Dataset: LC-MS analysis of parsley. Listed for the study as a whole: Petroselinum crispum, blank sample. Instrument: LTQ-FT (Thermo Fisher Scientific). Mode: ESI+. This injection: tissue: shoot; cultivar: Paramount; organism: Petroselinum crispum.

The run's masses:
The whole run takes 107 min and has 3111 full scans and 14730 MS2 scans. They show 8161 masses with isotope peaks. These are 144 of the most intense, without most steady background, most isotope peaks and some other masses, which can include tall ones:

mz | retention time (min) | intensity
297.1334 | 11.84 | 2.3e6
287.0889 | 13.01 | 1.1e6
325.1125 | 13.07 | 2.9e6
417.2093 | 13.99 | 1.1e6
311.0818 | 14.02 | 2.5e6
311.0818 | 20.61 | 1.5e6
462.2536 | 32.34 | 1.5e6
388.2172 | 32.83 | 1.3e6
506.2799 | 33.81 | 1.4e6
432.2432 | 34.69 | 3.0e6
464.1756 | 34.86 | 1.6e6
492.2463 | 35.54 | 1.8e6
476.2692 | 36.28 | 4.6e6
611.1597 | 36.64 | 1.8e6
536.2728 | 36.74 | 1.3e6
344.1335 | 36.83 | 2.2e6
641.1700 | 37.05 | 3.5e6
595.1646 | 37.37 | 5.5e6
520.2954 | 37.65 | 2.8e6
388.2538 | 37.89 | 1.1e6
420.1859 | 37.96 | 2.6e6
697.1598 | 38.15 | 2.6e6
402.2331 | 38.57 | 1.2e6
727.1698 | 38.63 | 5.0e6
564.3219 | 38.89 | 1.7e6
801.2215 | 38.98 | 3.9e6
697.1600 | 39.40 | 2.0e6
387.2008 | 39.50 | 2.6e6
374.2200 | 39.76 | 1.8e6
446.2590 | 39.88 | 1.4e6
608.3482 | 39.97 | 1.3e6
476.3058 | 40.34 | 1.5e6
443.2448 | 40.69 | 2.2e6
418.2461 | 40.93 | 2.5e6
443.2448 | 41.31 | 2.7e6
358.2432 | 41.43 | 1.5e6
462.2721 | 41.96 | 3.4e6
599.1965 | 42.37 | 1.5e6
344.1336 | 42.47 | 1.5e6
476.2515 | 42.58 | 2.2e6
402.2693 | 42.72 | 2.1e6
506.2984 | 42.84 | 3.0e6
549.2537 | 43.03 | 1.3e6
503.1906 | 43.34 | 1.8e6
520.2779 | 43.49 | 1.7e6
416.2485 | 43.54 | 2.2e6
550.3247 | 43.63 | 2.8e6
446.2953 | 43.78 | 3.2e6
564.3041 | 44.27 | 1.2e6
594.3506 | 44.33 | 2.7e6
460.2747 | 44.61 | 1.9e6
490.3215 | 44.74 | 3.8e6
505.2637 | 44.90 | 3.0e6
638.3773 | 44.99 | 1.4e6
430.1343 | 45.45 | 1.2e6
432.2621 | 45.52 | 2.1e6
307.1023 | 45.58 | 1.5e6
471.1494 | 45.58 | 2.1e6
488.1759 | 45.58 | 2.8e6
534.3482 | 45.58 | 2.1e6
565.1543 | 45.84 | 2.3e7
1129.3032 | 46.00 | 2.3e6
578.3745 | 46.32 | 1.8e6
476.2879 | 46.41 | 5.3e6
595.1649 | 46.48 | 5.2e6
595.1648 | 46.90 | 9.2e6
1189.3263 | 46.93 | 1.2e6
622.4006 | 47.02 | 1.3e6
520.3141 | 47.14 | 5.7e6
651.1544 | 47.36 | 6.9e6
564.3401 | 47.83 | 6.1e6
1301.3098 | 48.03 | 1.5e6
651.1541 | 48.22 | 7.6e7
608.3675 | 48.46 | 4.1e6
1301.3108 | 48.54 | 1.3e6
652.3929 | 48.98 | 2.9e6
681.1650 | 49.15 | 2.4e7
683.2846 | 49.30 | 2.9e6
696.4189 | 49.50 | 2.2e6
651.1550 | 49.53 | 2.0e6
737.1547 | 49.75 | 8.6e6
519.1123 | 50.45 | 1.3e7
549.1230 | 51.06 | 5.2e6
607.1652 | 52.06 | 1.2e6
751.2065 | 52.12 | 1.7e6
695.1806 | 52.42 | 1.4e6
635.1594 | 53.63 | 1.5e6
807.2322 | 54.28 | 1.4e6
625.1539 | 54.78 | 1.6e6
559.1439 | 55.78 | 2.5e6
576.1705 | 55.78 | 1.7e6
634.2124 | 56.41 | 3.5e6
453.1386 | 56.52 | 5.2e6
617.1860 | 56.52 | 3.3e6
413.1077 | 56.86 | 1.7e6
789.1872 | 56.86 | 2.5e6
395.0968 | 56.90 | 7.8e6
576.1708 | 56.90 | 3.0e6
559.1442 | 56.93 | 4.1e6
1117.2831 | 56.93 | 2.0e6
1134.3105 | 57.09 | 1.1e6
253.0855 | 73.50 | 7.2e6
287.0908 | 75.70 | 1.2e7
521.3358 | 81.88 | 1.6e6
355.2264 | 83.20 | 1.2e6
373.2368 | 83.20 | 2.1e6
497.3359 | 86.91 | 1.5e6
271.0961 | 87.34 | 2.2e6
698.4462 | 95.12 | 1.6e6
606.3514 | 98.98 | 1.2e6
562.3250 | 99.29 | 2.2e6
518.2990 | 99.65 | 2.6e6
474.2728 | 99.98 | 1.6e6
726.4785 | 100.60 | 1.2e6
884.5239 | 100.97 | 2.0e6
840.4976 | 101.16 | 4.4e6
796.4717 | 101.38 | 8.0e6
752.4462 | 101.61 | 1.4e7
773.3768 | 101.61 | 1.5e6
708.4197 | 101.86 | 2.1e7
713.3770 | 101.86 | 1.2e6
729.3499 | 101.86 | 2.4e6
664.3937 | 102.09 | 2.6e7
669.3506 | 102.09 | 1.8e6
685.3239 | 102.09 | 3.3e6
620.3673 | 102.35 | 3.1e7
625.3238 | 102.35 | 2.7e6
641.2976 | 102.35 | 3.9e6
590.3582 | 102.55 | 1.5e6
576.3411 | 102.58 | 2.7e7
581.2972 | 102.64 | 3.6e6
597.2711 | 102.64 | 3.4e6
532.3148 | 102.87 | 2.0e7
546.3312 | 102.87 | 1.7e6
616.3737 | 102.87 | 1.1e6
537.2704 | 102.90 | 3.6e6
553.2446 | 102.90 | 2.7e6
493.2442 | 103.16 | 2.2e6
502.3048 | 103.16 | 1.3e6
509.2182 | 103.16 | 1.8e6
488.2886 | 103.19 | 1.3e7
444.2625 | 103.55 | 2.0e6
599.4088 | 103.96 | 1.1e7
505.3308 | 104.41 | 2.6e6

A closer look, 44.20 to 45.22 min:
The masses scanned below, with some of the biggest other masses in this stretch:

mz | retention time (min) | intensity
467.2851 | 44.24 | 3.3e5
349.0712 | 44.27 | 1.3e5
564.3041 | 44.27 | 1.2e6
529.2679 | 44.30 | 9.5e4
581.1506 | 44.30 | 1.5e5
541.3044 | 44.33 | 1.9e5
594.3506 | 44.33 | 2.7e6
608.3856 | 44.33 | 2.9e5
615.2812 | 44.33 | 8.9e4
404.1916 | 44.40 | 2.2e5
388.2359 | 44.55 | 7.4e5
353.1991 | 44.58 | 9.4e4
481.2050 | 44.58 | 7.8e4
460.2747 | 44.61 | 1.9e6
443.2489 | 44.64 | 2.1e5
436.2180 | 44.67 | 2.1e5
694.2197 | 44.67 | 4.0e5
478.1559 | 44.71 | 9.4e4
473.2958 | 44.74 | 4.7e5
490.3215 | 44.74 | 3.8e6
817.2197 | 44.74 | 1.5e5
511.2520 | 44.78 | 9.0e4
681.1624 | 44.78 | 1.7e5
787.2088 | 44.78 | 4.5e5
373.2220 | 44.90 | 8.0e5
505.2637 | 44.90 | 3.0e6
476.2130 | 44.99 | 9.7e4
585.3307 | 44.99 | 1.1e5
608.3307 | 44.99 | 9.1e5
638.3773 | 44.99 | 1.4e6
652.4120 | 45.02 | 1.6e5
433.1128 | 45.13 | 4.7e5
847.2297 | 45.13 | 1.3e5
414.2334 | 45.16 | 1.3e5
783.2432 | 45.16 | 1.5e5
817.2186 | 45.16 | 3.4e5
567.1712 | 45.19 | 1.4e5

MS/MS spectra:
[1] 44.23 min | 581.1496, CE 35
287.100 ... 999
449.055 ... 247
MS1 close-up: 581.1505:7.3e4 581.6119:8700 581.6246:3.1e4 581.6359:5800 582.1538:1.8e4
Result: Best ion formula, uncertain: C26H29O15+. A better scan would help confirm this.

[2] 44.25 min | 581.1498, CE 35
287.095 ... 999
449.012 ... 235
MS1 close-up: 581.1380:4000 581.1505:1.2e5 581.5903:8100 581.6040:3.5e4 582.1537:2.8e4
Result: Best ion formula, uncertain: C26H29O15+. A better scan would help confirm this.

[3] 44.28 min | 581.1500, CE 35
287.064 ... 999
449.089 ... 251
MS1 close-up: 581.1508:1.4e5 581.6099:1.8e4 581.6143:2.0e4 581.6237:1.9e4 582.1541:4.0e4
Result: Best ion formula, uncertain: C26H29O15+. A better scan would help confirm this. Some main peaks are unassigned, so the spectrum may be mixed.

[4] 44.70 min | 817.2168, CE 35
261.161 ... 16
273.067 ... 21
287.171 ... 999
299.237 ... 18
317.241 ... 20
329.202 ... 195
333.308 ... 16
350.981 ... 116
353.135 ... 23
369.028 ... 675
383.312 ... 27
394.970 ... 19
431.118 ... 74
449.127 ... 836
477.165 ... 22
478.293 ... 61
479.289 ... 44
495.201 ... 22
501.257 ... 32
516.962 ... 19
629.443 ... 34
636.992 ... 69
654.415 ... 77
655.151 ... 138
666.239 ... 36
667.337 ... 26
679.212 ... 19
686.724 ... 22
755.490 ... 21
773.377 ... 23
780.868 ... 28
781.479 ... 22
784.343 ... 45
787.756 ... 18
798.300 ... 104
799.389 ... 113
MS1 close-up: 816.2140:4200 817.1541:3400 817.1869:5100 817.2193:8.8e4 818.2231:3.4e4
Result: Best ion formula, uncertain: C38H41O20+. A better scan would help confirm this.

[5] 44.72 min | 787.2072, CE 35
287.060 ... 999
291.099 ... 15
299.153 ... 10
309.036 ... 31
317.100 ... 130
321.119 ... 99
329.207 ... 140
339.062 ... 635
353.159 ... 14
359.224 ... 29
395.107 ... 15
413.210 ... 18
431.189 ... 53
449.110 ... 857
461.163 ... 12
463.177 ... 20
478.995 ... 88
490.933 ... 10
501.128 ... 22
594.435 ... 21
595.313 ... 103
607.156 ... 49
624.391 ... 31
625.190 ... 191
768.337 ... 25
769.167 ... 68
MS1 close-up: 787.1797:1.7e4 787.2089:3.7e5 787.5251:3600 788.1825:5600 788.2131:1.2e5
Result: Best ion formula, uncertain: C37H39O19+.

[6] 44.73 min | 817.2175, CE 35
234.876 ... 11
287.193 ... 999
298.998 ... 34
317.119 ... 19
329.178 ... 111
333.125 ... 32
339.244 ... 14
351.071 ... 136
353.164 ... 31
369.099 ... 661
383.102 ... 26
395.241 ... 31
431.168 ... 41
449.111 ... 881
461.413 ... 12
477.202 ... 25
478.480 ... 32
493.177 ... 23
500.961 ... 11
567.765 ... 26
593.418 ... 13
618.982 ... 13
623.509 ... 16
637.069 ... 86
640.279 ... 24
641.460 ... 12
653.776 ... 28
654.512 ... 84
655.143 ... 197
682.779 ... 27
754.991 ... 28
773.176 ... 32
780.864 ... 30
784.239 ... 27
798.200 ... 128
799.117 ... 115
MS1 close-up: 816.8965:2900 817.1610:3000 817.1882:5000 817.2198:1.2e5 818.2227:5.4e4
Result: Best ion formula, uncertain: C38H41O20+. A better scan would help confirm this.

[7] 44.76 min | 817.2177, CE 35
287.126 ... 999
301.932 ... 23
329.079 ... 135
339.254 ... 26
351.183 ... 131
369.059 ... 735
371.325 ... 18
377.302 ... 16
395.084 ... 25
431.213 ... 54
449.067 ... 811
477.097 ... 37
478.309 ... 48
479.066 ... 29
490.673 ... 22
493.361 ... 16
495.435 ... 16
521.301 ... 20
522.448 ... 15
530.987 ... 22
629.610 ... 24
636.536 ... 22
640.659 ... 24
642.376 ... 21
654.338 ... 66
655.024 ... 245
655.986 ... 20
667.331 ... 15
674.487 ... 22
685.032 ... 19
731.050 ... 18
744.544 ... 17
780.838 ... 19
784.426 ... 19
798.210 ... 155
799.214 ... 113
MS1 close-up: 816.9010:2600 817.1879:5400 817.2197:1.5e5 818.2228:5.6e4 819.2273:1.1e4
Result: Best ion formula, uncertain: C38H41O20+. A better scan would help confirm this.

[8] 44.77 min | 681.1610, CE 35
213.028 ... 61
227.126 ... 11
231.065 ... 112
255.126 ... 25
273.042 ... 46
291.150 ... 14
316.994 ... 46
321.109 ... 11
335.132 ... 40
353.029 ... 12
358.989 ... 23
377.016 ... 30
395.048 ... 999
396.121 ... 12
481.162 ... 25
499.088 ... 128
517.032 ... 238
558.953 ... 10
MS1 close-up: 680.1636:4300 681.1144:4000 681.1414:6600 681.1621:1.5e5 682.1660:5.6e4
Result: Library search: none. Tentative formulas, best first: C25H33N2O20+ 0.14.

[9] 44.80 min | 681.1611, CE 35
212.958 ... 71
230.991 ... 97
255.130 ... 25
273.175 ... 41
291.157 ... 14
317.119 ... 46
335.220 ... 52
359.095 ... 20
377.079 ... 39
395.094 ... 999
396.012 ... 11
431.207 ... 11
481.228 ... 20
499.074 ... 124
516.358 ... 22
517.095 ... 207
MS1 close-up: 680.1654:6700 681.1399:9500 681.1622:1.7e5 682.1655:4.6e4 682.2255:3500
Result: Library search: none. Tentative formulas, best first: C22H35N4NaO17P+ 0.43.

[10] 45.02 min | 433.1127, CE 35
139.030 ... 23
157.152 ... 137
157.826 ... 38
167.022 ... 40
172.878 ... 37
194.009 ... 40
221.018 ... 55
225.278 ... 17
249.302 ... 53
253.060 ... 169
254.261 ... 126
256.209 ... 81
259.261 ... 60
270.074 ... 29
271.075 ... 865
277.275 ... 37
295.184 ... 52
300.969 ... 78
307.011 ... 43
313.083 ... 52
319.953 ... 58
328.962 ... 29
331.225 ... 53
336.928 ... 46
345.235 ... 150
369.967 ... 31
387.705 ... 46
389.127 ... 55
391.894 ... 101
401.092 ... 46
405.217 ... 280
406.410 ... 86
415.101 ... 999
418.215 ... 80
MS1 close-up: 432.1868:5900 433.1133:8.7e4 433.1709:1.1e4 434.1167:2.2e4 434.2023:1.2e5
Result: Best ion formula, uncertain: C21H21O10+.
Peaks: 415.101 = C21H19O9+ (loss of H2O); 271.075 = C19H11O2+

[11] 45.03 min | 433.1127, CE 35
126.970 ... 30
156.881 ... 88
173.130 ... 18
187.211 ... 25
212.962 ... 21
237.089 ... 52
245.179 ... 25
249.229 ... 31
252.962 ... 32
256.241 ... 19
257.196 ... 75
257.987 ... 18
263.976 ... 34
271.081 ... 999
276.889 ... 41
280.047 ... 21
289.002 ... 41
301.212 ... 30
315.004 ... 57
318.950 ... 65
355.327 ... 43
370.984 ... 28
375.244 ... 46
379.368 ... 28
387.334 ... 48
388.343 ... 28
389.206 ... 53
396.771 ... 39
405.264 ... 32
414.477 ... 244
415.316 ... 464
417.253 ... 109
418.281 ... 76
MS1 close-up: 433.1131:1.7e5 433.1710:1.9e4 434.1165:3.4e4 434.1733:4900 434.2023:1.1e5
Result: Best ion formula, uncertain: C21H21O10+.
Peaks: 271.081 = C12H15O7+

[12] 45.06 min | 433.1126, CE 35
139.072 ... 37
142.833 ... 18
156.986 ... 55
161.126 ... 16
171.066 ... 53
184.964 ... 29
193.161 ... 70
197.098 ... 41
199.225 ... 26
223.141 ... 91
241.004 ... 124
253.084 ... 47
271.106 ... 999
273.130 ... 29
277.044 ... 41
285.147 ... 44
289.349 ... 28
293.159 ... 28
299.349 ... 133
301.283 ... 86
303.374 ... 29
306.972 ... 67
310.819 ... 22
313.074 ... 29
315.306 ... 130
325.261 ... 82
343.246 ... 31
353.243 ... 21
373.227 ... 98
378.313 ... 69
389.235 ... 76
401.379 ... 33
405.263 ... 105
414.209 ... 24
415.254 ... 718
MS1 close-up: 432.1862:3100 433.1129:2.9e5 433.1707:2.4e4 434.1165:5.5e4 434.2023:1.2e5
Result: Best ion formula, uncertain: C21H21O10+. A better scan would help confirm this. Some main peaks are unassigned, so the spectrum may be mixed.

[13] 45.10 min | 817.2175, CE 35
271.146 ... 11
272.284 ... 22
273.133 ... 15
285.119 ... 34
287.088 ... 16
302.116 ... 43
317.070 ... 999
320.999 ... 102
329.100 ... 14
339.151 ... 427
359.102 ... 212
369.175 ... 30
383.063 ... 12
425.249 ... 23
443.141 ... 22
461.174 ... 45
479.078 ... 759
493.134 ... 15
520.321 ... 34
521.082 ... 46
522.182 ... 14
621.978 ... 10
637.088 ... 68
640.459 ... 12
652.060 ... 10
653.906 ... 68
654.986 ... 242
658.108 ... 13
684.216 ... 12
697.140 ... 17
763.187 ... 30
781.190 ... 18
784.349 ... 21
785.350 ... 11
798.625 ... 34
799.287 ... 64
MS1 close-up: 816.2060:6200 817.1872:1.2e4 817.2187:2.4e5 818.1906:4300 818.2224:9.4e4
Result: Best ion formula, uncertain: C38H41O20+. A better scan would help confirm this.

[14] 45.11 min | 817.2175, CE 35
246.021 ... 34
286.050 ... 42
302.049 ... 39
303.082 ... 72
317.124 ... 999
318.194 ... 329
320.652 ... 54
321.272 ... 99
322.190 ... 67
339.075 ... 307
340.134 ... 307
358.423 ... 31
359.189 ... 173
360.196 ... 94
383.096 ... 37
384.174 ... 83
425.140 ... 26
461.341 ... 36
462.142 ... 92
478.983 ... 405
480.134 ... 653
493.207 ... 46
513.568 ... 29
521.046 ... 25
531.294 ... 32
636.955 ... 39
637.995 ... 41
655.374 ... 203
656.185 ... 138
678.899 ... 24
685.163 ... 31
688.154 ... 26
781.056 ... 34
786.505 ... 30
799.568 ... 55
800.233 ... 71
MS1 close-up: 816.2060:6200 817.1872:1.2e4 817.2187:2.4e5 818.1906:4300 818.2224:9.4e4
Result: Best ion formula, uncertain: C38H41O20+. A better scan would help confirm this.

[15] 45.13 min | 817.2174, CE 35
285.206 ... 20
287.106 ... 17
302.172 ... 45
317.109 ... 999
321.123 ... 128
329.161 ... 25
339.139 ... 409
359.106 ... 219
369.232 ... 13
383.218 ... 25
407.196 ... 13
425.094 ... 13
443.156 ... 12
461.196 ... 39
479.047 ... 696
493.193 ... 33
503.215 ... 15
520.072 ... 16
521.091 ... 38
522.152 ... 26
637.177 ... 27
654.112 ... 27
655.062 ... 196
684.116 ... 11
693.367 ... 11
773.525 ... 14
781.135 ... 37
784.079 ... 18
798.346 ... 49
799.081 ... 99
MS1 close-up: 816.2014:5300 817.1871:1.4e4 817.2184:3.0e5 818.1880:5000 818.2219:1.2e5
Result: Best ion formula, uncertain: C38H41O20+. A better scan would help confirm this.
Peaks: 479.047 = C20H15O14+; 359.106 = C26H15O2+; 339.139 = C24H19O2+; 317.109 = C10H21O11+

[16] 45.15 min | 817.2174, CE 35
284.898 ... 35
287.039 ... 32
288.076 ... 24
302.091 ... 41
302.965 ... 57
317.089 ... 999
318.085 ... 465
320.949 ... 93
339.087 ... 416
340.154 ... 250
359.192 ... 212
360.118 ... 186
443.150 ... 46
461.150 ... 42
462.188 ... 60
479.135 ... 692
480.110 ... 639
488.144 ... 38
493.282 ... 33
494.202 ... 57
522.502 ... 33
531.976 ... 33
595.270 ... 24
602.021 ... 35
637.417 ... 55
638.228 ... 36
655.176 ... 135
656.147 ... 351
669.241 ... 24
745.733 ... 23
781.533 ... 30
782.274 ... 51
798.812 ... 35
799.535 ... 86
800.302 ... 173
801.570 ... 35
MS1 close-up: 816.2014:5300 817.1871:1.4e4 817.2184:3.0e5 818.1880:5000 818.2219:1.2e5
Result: Best ion formula, uncertain: C38H41O20+. A better scan would help confirm this.

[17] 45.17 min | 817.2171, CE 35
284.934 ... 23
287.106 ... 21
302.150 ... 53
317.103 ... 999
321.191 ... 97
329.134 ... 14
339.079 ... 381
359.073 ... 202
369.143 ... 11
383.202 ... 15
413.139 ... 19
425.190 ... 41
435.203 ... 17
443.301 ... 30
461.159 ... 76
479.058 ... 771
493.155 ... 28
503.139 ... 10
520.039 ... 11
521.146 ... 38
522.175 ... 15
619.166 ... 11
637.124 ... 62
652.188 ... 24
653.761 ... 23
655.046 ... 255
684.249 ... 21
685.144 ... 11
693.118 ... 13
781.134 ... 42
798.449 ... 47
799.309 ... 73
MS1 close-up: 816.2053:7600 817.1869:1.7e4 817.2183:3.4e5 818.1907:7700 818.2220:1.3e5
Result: Best ion formula, uncertain: C38H41O20+. A better scan would help confirm this.
Peaks: 637.124 = C24H29O20+; 461.159 = C27H25O7+; 425.190 = C32H25O+; 321.191 = C15H29O7+; 317.103 = C17H17O6+

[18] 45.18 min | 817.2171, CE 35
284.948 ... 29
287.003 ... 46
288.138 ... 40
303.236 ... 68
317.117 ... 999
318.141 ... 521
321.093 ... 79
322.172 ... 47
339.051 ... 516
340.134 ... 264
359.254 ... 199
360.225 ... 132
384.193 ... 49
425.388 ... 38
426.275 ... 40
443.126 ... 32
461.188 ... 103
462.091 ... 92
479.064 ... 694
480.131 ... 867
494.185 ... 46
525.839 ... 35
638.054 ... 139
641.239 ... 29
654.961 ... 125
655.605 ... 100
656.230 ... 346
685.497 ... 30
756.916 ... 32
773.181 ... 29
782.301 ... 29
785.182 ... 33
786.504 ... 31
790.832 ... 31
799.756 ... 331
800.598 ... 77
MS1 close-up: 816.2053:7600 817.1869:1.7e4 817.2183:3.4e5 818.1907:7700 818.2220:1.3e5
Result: Best ion formula, uncertain: C38H41O20+. A better scan would help confirm this.
Peaks: 339.051 = C18H11O7+; 318.141 = C25H18+•; 317.117 = C21H17O3+; 287.003 = C10H7O10+

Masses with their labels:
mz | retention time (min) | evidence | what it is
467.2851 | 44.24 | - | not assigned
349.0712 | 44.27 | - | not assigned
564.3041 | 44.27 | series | likely a PEG-type polymer or detergent, in a series 44.026 Da apart in neutral mass
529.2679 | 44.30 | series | likely a PEG-type polymer or detergent, in a series 44.026 Da apart in neutral mass
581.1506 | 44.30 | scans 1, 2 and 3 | tentatively C26H29O15+
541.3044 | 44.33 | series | likely a PEG-type polymer or detergent, in a series 44.026 Da apart in neutral mass
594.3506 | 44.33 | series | likely a PEG-type polymer or detergent, in a series 44.026 Da apart in neutral mass
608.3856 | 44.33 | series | likely a PEG-type polymer or detergent, in a series 44.026 Da apart in neutral mass
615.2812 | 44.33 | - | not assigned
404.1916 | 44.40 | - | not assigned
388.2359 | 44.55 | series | likely a PEG-type polymer or detergent, in a series 44.026 Da apart in neutral mass
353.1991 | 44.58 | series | likely a PEG-type polymer or detergent, in a series 44.026 Da apart in neutral mass
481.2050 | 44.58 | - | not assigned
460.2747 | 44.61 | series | likely a PEG-type polymer or detergent, in a series 44.026 Da apart in neutral mass
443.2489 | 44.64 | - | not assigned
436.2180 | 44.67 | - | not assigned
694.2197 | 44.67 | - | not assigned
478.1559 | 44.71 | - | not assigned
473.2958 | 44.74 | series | likely a PEG-type polymer or detergent, in a series 44.026 Da apart in neutral mass
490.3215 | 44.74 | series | likely a PEG-type polymer or detergent, in a series 44.026 Da apart in neutral mass
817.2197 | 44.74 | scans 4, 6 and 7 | tentatively C38H41O20+
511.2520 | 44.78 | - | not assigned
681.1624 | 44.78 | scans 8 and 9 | not assigned
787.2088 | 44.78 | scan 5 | tentatively C37H39O19+
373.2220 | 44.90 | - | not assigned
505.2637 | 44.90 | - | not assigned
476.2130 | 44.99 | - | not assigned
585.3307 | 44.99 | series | likely a PEG-type polymer or detergent, in a series 44.026 Da apart in neutral mass
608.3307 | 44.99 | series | likely a PEG-type polymer or detergent, in a series 44.026 Da apart in neutral mass
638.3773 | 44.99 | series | likely a PEG-type polymer or detergent, in a series 44.026 Da apart in neutral mass
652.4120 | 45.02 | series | likely a PEG-type polymer or detergent, in a series 44.026 Da apart in neutral mass
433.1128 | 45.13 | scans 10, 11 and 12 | tentatively C21H21O10+
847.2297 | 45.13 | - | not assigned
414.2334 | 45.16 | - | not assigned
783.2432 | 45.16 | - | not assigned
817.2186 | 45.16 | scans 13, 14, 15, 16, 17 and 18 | tentatively C38H41O20+
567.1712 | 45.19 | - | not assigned